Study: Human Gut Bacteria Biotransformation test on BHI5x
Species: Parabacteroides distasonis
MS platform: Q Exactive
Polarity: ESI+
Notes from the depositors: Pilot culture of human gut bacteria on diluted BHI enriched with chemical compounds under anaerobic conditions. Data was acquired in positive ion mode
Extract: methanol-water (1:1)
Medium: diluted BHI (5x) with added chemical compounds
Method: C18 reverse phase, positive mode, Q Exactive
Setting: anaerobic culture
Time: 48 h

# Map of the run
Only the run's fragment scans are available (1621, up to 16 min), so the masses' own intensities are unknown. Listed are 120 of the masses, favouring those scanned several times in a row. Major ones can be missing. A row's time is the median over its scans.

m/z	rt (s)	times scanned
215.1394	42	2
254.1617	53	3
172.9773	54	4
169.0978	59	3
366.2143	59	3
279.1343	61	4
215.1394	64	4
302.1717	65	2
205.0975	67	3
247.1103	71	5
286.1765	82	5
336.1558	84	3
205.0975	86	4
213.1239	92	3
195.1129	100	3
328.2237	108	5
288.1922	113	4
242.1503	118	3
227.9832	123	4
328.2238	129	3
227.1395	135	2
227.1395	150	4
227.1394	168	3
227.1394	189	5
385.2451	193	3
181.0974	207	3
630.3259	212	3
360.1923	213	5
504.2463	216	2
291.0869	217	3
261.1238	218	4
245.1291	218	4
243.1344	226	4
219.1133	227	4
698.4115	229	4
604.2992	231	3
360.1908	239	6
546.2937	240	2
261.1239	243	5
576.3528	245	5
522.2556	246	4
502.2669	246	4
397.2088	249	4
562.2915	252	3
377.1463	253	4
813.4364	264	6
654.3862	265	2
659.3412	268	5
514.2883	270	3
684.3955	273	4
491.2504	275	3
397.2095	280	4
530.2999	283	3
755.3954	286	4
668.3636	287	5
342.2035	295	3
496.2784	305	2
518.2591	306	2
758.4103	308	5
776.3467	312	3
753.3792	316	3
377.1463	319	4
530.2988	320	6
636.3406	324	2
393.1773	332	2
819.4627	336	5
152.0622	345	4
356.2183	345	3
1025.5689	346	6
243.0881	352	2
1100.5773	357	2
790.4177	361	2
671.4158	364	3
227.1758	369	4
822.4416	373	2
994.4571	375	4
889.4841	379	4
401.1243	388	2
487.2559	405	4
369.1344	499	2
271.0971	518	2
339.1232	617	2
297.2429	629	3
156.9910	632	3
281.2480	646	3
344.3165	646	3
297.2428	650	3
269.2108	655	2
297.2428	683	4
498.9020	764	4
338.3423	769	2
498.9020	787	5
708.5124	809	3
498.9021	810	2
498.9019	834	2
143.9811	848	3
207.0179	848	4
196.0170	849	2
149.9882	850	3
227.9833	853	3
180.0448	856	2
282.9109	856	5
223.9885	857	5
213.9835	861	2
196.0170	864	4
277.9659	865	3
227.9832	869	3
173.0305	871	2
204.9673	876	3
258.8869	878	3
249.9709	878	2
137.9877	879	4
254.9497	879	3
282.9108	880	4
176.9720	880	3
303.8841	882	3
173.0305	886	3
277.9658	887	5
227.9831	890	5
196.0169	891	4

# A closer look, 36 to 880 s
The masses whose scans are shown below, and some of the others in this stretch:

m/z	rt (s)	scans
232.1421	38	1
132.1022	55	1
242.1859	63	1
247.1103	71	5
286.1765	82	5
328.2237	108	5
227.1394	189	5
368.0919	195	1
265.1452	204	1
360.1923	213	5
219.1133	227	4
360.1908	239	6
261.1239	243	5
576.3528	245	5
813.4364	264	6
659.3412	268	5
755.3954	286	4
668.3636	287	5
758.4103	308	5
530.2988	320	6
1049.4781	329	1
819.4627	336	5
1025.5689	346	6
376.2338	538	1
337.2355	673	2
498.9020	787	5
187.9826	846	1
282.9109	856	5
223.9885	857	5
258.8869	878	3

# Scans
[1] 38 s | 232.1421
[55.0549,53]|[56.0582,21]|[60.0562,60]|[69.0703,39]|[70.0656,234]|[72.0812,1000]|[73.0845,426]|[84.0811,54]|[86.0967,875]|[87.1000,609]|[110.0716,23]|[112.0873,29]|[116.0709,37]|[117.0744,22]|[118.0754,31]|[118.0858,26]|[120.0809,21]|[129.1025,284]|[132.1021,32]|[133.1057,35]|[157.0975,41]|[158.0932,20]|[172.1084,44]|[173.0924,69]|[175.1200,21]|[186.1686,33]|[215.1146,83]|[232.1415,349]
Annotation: By mass alone: 173.0924 C7H13N2O3+, 129.1025 C6H13N2O+, 86.0967 C5H12N+, 84.0811 C5H10N+, 72.0812 C4H10N+, 70.0656 C4H8N+.

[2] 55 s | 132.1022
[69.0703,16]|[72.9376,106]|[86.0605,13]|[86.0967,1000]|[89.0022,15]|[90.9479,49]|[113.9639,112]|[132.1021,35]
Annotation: Tentatively Isoleucine, CCC(C)C(N)C(=O)O or a related isomer (C6H13NO2, [M+H]+). Estimated probability 0.61. Likely class: Carboxylic acids and derivatives.
Assigned peaks:
m/z 86.0967 C5H12N+ loss of CH2O2
m/z 132.1021 C6H14NO2+ precursor

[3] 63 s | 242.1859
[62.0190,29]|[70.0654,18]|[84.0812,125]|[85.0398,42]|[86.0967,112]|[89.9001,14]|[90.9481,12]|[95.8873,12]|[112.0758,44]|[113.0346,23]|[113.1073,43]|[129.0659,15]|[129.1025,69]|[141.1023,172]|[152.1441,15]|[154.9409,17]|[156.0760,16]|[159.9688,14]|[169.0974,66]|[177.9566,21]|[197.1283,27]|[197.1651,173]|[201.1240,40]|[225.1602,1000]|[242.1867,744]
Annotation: Ion C12H24N3O2+, likely [M+H]+ of C12H23N3O2; structure open. Estimated probability 0.73.
Assigned peaks:
m/z 84.0812 C5H10N+ loss of C7H14N2O2
m/z 85.0398 C3H5N2O+ loss of C9H19NO
m/z 86.0967 C5H12N+ loss of C7H12N2O2
m/z 112.0758 C6H10NO+ loss of C6H14N2O
m/z 113.1073 C6H13N2+ loss of C6H11NO2
m/z 129.1025 C6H13N2O+ loss of C6H11NO
m/z 141.1023 C7H13N2O+ loss of C5H11NO
m/z 169.0974 C8H13N2O2+ loss of C4H11N
m/z 197.1651 C11H21N2O+ loss of CH3NO
m/z 225.1602 C12H21N2O2+ loss of NH3
m/z 242.1867 C12H24N3O2+ precursor
Possible structures for C12H23N3O2 [M+H]+ (probability):
0.40 3-(4-aminobutyl)-6-(2-methylpropyl)piperazine-2,5-dione, CC(C)CC1NC(=O)C(CCCCN)NC1=O
0.10 3-(4-aminobutyl)-6-[(2S)-butan-2-yl]piperazine-2,5-dione, CCC(C)C1NC(=O)C(CCCCN)NC1=O (in silico)
0.50 other

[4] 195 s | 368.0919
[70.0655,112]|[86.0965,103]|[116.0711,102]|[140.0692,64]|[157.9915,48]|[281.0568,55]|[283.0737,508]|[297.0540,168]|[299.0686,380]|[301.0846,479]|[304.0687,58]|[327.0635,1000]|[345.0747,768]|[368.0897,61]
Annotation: By mass alone: 116.0711 C5H10NO2+, 86.0965 C5H12N+, 70.0655 C4H8N+.

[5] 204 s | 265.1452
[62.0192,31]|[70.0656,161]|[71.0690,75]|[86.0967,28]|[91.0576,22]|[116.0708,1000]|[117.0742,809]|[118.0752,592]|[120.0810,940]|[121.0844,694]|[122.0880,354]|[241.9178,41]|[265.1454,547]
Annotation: By mass alone: 120.0810 C8H10N+, 70.0656 C4H8N+.

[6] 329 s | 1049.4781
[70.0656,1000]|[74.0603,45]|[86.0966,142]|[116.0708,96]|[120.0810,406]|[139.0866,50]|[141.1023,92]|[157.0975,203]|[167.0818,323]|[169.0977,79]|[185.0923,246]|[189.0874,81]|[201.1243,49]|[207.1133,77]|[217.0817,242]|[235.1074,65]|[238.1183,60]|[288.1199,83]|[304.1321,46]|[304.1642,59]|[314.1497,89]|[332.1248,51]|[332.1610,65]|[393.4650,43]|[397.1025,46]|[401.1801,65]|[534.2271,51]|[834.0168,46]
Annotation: By mass alone: 169.0977 C8H13N2O2+, 167.0818 C8H11N2O2+, 157.0975 C7H13N2O2+, 141.1023 C7H13N2O+, 139.0866 C7H11N2O+, 120.0810 C8H10N+, 116.0708 C5H10NO2+, 86.0966 C5H12N+, 70.0656 C4H8N+.

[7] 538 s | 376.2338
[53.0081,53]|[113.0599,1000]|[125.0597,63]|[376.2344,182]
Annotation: Ion formula probably C18H34NO7+. Estimated probability 0.64.
Assigned peaks:
m/z 113.0599 C6H9O2+
m/z 125.0597 C7H9O2+
m/z 376.2344 C18H34NO7+ precursor

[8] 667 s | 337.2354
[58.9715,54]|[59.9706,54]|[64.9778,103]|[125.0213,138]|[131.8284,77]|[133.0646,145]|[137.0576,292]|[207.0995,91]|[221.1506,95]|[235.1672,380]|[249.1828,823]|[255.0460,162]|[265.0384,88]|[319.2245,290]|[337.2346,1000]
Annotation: Ion C18H34NaO4+, likely [M+Na]+ of C18H34O4; structure open. A better scan would help confirm this. Estimated probability 0.74.
Assigned peaks:
m/z 125.0213 C4H6NaO3+
m/z 133.0646 C9H9O+
m/z 137.0576 C6H10NaO2+
m/z 207.0995 C10H16NaO3+ loss of C8H18O
m/z 221.1506 C12H22NaO2+ loss of C6H12O2
m/z 235.1672 C13H24NaO2+ loss of C5H10O2
m/z 249.1828 C14H26NaO2+ loss of C4H8O2
m/z 319.2245 C18H32NaO3+ loss of H2O
m/z 337.2346 C18H34NaO4+ precursor

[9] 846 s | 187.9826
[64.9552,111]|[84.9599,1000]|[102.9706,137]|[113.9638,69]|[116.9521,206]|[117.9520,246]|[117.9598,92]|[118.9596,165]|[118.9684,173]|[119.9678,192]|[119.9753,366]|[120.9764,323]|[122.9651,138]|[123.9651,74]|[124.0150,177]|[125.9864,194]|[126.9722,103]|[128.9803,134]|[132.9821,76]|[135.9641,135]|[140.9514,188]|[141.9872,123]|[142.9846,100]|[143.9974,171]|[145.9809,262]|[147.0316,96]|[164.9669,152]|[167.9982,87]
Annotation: Reads as inorganic or metal-containing ion. Estimated probability 0.80.

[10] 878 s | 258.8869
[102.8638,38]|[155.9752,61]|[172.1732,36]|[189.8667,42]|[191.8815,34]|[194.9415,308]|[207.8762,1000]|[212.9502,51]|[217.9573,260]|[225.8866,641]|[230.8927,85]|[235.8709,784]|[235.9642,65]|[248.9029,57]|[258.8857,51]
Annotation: Reads as iron adduct ion (Fe2C4H5NO5+). Estimated probability 0.76.

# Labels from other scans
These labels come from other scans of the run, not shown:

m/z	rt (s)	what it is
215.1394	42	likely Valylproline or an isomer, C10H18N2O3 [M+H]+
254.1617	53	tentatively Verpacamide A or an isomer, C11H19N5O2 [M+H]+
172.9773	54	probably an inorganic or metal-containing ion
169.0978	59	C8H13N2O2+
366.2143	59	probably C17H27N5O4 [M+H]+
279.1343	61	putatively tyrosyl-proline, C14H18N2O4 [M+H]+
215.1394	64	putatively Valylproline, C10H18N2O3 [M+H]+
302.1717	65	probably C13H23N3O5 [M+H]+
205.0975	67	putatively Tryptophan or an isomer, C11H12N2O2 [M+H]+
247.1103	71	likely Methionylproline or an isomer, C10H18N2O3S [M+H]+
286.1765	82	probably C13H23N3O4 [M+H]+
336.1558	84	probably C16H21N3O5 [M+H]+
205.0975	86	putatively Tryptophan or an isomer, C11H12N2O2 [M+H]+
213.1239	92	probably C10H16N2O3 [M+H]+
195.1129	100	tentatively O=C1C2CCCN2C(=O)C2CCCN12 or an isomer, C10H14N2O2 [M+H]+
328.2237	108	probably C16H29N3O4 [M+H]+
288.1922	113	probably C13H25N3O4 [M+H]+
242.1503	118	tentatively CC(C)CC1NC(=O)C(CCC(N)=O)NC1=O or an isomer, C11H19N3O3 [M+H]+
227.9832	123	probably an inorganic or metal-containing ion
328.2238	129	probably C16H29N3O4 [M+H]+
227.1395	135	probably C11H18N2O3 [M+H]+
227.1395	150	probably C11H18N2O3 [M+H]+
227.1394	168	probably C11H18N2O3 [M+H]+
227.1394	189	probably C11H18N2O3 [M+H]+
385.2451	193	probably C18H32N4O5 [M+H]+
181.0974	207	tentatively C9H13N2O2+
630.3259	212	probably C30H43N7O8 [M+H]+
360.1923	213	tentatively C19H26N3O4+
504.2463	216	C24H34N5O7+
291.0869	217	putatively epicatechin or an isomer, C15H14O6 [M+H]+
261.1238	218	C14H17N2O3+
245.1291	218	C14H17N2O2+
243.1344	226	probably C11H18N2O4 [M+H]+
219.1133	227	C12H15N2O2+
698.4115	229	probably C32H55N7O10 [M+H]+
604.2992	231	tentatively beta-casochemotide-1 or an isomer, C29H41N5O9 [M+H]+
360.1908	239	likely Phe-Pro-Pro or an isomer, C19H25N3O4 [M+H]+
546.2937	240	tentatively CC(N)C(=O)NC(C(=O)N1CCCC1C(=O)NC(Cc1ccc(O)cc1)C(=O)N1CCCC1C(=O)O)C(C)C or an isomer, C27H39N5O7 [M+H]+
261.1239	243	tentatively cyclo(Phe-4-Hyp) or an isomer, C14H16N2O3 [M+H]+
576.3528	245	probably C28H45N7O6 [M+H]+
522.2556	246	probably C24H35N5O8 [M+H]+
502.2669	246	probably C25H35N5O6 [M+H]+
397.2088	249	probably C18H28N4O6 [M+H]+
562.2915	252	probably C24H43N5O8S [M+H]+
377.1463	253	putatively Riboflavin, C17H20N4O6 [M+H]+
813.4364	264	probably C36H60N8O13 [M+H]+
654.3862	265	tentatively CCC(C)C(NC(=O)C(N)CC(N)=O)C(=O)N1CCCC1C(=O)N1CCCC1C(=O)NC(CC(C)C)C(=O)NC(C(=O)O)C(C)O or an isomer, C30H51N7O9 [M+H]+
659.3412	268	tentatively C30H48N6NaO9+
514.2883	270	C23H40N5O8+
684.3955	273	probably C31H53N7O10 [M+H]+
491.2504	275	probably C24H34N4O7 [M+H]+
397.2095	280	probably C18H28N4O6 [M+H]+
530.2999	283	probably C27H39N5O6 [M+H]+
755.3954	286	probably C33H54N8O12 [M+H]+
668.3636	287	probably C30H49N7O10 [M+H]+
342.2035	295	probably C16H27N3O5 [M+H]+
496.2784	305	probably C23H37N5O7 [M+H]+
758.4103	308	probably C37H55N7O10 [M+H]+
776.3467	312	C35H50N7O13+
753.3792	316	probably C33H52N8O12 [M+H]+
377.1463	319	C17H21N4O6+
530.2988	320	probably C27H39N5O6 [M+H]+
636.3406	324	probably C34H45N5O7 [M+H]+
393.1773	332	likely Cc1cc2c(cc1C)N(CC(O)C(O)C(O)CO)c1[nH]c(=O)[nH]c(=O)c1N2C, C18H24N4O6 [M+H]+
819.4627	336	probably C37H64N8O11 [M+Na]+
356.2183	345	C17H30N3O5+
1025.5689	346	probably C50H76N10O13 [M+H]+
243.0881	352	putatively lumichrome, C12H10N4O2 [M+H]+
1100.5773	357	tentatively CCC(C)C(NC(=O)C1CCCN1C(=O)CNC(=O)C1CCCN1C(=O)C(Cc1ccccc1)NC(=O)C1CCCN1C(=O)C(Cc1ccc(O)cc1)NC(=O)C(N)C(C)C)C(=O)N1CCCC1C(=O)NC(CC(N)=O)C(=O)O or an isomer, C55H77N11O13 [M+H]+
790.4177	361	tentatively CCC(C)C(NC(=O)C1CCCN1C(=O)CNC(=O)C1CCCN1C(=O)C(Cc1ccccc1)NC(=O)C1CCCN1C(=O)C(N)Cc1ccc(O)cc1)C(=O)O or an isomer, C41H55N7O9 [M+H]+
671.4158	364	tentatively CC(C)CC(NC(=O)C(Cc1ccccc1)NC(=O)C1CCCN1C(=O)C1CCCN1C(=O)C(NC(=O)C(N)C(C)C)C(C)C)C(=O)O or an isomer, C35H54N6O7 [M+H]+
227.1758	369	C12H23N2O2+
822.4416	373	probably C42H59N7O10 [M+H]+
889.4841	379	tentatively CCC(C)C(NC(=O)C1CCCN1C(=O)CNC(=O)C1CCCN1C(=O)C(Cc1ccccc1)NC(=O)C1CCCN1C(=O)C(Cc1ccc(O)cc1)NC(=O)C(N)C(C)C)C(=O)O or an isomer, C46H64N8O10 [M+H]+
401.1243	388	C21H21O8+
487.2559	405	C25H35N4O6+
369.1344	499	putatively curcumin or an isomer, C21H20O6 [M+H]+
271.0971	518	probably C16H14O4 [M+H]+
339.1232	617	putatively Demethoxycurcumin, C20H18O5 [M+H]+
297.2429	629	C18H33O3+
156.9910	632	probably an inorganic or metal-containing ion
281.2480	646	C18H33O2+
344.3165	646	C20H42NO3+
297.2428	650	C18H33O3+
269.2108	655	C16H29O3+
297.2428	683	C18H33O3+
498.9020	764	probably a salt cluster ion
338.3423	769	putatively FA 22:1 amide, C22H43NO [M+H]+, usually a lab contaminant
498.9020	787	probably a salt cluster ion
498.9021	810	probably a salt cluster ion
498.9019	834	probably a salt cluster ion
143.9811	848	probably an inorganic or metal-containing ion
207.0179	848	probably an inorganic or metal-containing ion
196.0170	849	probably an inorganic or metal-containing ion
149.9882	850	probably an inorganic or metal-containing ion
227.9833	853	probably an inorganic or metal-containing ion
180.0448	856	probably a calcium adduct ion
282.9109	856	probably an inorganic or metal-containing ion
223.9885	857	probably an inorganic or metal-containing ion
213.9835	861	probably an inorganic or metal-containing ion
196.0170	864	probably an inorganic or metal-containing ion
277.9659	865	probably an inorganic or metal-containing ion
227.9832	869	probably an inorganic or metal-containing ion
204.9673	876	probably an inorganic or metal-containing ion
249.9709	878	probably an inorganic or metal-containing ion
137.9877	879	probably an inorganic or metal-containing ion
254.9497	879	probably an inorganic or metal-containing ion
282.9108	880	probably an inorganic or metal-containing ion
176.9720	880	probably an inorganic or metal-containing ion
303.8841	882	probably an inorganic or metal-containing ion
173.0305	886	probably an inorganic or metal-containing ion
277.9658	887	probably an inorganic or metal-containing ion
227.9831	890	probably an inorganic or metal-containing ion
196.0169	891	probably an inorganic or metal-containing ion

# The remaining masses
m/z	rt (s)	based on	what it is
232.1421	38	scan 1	unlabelled
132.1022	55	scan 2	tentatively Isoleucine or an isomer, C6H13NO2 [M+H]+
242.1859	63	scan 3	probably C12H23N3O2 [M+H]+
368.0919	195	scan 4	unlabelled
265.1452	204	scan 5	unlabelled
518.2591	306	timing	probably [M+Na]+ of the molecule that gives 496.2784 (C23H37N5O7)
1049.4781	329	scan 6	unlabelled
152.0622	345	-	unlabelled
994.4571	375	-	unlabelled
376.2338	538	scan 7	tentatively C18H34NO7+
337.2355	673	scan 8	probably C18H34O4 [M+Na]+
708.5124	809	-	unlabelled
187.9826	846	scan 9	probably an inorganic or metal-containing ion
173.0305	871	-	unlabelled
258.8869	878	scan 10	probably an iron adduct ion

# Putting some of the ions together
- At 305 s, 2 masses probably come from one molecule, C23H37N5O7: 496.2784 [M+H]+ and 518.2591 [M+Na]+.